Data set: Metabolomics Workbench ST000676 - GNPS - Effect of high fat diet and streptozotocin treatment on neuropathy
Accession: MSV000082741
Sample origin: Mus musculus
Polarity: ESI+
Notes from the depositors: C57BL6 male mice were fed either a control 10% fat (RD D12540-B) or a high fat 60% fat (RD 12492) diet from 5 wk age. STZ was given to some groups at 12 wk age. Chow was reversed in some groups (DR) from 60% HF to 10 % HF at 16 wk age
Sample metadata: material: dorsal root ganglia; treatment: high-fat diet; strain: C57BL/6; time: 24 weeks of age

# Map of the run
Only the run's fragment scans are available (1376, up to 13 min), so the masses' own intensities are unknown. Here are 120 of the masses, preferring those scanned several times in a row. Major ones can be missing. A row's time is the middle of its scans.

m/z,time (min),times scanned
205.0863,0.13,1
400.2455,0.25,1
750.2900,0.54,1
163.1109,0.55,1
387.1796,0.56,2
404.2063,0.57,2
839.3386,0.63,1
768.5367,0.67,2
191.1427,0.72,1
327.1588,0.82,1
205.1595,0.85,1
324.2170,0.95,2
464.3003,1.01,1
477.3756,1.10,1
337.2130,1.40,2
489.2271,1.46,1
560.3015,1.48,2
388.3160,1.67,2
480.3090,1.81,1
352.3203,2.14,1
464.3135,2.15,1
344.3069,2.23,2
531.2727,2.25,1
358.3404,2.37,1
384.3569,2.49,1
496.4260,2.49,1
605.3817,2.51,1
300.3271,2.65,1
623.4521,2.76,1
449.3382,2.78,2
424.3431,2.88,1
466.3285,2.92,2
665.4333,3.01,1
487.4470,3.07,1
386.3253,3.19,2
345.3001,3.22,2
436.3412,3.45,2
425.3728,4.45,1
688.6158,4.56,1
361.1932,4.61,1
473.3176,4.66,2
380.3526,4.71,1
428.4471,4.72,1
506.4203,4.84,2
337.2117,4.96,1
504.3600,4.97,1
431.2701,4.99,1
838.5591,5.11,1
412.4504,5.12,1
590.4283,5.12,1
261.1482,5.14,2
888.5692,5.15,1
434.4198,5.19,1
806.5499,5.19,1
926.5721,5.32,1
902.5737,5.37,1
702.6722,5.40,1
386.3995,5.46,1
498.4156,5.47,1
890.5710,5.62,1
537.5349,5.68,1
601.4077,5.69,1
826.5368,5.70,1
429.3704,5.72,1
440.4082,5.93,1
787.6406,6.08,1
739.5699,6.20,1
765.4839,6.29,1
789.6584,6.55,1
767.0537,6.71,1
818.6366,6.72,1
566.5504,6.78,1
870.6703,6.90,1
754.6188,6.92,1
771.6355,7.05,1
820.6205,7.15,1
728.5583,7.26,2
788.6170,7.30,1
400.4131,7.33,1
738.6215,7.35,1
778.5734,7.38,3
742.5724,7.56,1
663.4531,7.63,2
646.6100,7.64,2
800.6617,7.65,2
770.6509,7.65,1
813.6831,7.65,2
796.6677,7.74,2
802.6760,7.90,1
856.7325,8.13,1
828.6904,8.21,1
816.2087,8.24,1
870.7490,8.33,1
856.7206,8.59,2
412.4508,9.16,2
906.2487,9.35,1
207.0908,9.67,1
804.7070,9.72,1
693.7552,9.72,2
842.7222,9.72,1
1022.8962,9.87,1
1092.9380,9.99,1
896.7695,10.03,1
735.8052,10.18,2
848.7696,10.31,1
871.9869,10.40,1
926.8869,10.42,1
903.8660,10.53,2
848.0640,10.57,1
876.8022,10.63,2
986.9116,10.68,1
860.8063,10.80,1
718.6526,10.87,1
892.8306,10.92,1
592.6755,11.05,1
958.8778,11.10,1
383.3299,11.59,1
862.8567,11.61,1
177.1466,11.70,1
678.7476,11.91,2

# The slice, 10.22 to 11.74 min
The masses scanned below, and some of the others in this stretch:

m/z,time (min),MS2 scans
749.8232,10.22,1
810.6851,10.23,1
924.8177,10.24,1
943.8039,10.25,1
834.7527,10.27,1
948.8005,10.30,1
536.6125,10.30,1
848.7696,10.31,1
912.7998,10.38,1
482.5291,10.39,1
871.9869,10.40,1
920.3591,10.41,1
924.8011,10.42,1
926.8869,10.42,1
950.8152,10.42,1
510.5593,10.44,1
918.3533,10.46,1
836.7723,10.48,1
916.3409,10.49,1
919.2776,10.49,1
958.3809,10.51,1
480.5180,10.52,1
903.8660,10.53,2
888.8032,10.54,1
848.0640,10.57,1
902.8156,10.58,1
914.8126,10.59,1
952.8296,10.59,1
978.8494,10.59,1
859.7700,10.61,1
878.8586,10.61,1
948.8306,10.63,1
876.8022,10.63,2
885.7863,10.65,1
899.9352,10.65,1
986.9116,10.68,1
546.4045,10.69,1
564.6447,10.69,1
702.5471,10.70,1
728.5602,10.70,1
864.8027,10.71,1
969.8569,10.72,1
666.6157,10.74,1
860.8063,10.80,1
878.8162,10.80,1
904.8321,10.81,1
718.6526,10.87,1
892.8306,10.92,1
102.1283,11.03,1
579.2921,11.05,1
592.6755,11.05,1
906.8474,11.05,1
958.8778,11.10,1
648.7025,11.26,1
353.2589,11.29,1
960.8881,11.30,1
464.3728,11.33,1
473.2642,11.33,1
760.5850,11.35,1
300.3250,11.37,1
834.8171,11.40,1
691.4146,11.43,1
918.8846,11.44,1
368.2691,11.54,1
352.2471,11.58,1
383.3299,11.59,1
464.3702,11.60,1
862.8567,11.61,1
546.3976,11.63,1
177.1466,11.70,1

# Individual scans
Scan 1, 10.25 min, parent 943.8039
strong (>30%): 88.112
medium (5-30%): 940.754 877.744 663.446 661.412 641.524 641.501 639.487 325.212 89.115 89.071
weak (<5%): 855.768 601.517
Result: Small ions: 89.071 C3H9N2O+, 88.112 C5H14N+. Formula: undetermined. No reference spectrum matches.

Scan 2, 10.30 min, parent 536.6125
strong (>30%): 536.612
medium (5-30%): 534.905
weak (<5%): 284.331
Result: C37H78N+; most likely C37H78N as [M]+. No structure assigned.

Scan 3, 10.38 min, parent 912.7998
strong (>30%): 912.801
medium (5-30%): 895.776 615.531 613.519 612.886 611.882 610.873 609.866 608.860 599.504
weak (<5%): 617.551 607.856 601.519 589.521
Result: Lipid: TG 55:5 (C58H102O6, [M+NH4]+).
Fragment ions:
912.801 C58H106NO6+ (precursor)
895.776 C58H103O6+ (NH3 lost)
617.551 C40H73O4+
615.531 C40H71O4+
613.519 C40H69O4+
601.519 C39H69O4+
599.504 C39H67O4+
589.521 C38H69O4+

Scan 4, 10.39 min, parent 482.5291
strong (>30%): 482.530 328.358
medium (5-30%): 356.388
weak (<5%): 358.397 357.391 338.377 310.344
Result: Composition C32H68NO+; not identified further.
Fragment ions:
482.530 C32H68NO+ (precursor)
356.388 C23H50NO+
328.358 C21H46NO+

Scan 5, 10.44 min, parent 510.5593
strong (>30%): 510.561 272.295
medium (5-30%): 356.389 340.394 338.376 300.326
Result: C34H72NO+; most likely C34H72NO as [M]+. No structure assigned.
Chance of each structure for C34H72NO [M]+:
CCCCCCCCCCCCCCCCC[N+](CCO)(CCCC)CCCCCCCCCCC (in silico) 0.14
not listed 0.86
Fragment ions:
510.561 C34H72NO+ (precursor)
356.389 C23H50NO+
340.394 C23H50N+
338.376 C23H48N+
300.326 C19H42NO+
272.295 C17H38NO+

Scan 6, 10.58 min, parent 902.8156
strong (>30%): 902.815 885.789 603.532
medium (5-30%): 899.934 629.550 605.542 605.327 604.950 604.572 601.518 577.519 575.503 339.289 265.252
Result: Level 3: TG 54:3 | C57H104O6 | [M+NH4]+.
Fragment ions:
902.815 C57H108NO6+ (precursor)
885.789 C57H105O6+ (NH3 lost)
629.550 C41H73O4+
603.532 C39H71O4+
601.518 C39H69O4+
577.519 C37H69O4+
575.503 C37H67O4+
339.289 C21H39O3+
265.252 C18H33O+

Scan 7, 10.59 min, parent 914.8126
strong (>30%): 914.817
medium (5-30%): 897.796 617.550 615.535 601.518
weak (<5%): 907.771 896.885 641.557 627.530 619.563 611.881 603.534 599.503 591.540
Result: [M+NH4]+ of TG 55:4, C58H104O6 (rule-based lipid annotation).
Fragment ions:
914.817 C58H108NO6+ (precursor)
619.563 C40H75O4+
617.550 C40H73O4+
615.535 C40H71O4+
603.534 C39H71O4+
601.518 C39H69O4+
599.503 C39H67O4+

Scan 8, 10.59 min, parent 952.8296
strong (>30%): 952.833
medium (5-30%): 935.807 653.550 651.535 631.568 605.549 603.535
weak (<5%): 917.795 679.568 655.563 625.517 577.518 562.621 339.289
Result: Composition C61H110NO6+; not identified further. Class: Glycerolipids.
Fragment ions:
952.833 C61H110NO6+ (precursor)
935.807 C61H107O6+ (NH3 lost)
917.795 C61H105O5+ (H2O + NH3 lost)
679.568 C45H75O4+
655.563 C43H75O4+
653.550 C43H73O4+
651.535 C43H71O4+
625.517 C41H69O4+
605.549 C39H73O4+
603.535 C39H71O4+
577.518 C37H69O4+
339.289 C21H39O3+

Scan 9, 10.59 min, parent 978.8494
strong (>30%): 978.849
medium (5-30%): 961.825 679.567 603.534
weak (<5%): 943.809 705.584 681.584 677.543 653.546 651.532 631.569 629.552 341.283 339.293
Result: Composition C63H112NO6+; not identified further. Class: Glycerolipids.
Fragment ions:
978.849 C63H112NO6+ (precursor)
961.825 C63H109O6+ (NH3 lost)
943.809 C63H107O5+ (H2O + NH3 lost)
705.584 C47H77O4+
681.584 C45H77O4+
679.567 C45H75O4+
653.546 C43H73O4+
651.532 C43H71O4+
603.534 C39H71O4+
341.283 C24H37O+

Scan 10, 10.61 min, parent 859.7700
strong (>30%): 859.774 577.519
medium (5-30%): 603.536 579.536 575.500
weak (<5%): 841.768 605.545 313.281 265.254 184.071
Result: C55H103O6+; most likely C55H102O6 as [M+H]+. No structure assigned. Class: Glycerolipids.
Fragment ions:
859.774 C55H103O6+ (precursor)
841.768 C55H101O5+ (H2O lost)
603.536 C39H71O4+
579.536 C37H71O4+
577.519 C37H69O4+
575.500 C37H67O4+

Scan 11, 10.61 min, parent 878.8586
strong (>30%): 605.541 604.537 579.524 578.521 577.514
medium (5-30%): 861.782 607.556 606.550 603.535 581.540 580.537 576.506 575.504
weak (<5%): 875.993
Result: Tentative composition C56H112NO5+. Much of the strong signal is not assigned to this ion.

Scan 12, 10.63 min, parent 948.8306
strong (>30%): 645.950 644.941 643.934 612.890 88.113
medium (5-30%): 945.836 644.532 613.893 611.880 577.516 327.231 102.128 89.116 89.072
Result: Small ions: 102.128 C6H16N+, 88.113 C5H14N+. Formula: undetermined. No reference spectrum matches.

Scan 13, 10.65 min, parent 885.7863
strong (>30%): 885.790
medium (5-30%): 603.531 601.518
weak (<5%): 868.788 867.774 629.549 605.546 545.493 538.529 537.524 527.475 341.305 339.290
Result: Comes out with scan 6, and the two masses fit one molecule, C57H104O6, as [M+NH4]+ there and [M+H]+ here. The ion is then C57H105O6+.
Fragment ions:
885.790 C57H105O6+ (precursor)
867.774 C57H103O5+ (H2O lost)
629.549 C41H73O4+
603.531 C39H71O4+
601.518 C39H69O4+
545.493 C36H65O3+
341.305 C21H41O3+

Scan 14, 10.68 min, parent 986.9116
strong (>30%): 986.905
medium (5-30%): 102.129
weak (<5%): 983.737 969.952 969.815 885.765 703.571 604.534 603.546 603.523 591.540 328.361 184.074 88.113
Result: Tentative composition C63H120NO6+. A better scan would help confirm this.
Fragment ions:
986.905 C63H120NO6+ (precursor)
603.523 C38H69NO4+•

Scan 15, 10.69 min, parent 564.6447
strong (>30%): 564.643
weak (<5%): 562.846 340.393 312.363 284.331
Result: Tentative composition C39H82N+.

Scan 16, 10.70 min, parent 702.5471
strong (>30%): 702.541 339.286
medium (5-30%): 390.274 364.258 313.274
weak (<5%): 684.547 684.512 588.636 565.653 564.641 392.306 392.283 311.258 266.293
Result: Tentative composition C39H77NO7P+. A better scan would help confirm this.

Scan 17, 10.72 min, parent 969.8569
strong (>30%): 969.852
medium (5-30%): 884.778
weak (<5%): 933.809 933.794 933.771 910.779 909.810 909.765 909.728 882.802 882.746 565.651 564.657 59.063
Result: Tentative composition C61H113N2O6+. Another ion of the same compound would help confirm this.
Fragment ions:
969.852 C61H113N2O6+ (precursor)
933.809 C61H107NO5+•
910.779 C58H104NO6+ (C3H9N lost)
909.810 C59H107NO5+•
884.778 C57H104O6+•

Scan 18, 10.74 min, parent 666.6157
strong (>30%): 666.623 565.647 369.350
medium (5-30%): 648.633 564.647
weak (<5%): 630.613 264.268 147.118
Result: CE 18:2, C45H76O2, [M+NH4]+; cholesteryl ester by its class-specific fragments.
Fragment ions:
666.623 C45H80NO2+ (precursor)
369.350 C27H45+

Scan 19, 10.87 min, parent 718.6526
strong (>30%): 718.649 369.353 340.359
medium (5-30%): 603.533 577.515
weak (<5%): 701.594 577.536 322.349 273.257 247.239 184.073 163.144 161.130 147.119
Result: Level 3: CE 22:4 | C49H80O2 | [M+NH4]+. The chain is known only by its carbons and double bonds.
Fragment ions:
718.649 C49H84NO2+ (precursor)
577.536 C41H69O+
369.353 C27H45+

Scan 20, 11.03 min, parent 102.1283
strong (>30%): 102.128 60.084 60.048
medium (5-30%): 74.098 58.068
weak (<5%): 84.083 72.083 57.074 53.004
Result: Tentative composition C6H16N+. May be an in-source fragment.

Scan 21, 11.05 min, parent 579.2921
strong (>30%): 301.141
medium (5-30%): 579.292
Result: Composition C32H44NaO8+; not identified further. A better scan would help confirm this.
Fragment ions:
579.292 C32H44NaO8+ (precursor)
301.141 C16H22NaO4+

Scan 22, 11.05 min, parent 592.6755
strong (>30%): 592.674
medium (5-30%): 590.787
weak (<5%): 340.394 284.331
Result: Tentative composition C41H86N+.

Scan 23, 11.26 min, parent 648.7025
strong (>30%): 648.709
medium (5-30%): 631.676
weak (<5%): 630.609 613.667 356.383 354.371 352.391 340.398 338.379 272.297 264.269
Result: Mass differences fit NH3 to 631.676. Ranked ion formulas (unconfirmed): C44H90NO+, score 0.86. Under C44H90NO+: assigned ions: 631.676 C44H87O+, 338.379 C23H48N+, 264.269 C18H34N+. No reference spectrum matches.

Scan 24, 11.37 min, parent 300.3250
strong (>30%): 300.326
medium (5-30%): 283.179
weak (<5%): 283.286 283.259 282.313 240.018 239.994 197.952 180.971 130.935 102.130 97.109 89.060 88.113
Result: Mass differences fit H2O to 282.313. Small ions: 89.060 C4H9O2+. Formula: undetermined. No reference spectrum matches.

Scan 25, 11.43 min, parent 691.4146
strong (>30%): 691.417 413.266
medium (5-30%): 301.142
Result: Composition C40H60NaO8+; not identified further. A better scan would help confirm this.

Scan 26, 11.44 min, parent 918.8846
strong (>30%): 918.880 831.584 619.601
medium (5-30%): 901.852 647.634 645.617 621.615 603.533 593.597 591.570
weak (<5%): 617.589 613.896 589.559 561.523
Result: Tentative composition C59H116NO5+.
Fragment ions:
918.880 C59H116NO5+ (precursor)
647.634 C43H83O3+
645.617 C43H81O3+
621.615 C41H81O3+
619.601 C41H79O3+
617.589 C41H77O3+
591.570 C39H75O3+
561.523 C37H69O3+

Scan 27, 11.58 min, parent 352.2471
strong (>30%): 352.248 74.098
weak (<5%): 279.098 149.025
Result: Composition C20H34NO4+; not identified further. A better scan would help confirm this.

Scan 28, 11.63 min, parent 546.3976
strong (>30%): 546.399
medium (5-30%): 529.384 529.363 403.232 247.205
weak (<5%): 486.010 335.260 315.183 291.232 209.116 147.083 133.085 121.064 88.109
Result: Tentative composition C29H56NO8+. A better scan would help confirm this.

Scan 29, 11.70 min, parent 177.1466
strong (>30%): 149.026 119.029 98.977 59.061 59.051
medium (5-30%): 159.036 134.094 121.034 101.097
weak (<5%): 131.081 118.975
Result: Small ions: 101.097 C6H13O+. Formula: undetermined. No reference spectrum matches.

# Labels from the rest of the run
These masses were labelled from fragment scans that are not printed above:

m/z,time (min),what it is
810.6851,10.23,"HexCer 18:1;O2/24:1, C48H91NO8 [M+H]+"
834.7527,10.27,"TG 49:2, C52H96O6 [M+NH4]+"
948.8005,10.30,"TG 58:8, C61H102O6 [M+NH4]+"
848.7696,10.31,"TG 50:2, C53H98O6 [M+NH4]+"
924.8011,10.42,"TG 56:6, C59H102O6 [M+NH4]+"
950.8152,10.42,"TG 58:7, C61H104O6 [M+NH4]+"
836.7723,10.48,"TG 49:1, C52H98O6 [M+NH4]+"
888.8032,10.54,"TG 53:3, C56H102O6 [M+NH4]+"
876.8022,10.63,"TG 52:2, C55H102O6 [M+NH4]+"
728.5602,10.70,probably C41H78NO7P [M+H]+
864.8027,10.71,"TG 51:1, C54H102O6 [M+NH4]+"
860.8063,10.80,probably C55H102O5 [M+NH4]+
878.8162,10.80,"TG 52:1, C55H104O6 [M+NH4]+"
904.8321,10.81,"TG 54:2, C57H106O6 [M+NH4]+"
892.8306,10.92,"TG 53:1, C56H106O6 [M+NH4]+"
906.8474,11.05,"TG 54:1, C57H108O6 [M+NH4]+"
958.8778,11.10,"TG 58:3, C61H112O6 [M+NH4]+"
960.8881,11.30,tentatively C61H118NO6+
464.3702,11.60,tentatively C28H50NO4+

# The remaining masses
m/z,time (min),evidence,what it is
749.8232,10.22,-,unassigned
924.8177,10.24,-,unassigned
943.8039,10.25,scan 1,unassigned
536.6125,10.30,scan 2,probably C37H78N [M]+
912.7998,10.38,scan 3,"TG 55:5, C58H102O6 [M+NH4]+"
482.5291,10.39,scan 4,C32H68NO+
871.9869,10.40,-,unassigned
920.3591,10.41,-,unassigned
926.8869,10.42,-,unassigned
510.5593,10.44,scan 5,probably C34H72NO [M]+
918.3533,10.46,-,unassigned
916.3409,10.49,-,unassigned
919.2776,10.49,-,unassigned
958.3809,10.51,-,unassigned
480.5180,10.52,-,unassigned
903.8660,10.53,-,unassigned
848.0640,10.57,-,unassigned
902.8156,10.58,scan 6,"TG 54:3, C57H104O6 [M+NH4]+"
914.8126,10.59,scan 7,"TG 55:4, C58H104O6 [M+NH4]+"
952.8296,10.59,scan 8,C61H110NO6+
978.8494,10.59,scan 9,C63H112NO6+
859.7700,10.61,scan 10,probably C55H102O6 [M+H]+
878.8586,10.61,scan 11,tentatively C56H112NO5+ (the spectrum may be mixed)
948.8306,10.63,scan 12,unassigned
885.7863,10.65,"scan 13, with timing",probably [M+H]+ of the molecule that gives 902.8156 (TG 54:3)
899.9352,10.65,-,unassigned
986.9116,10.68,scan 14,tentatively C63H120NO6+
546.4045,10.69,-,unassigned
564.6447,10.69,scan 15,tentatively C39H82N+
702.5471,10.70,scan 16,tentatively C39H77NO7P+
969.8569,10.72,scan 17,tentatively C61H113N2O6+
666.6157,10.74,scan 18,"CE 18:2, C45H76O2 [M+NH4]+"
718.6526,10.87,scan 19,"CE 22:4, C49H80O2 [M+NH4]+"
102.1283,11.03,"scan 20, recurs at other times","tentatively C6H16N+ (perhaps background, or a peak's tail)"
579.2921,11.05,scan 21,probably C32H44NaO8+
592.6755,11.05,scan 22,tentatively C41H86N+
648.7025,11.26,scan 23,unassigned
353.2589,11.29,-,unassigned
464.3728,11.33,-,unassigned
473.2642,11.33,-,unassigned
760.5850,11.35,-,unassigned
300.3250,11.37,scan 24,unassigned
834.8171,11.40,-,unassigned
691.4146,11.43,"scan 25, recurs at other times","probably C40H60NaO8+ (perhaps background, or a peak's tail)"
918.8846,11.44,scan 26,tentatively C59H116NO5+
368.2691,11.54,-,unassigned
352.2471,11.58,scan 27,probably C20H34NO4+
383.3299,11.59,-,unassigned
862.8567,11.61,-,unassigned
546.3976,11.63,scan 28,tentatively C29H56NO8+
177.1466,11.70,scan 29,unassigned

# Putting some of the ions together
- At 10.58 min, 2 masses probably come from one molecule, TG 54:3 (C57H104O6): 902.8156 [M+NH4]+ and 885.7863 [M+H]+.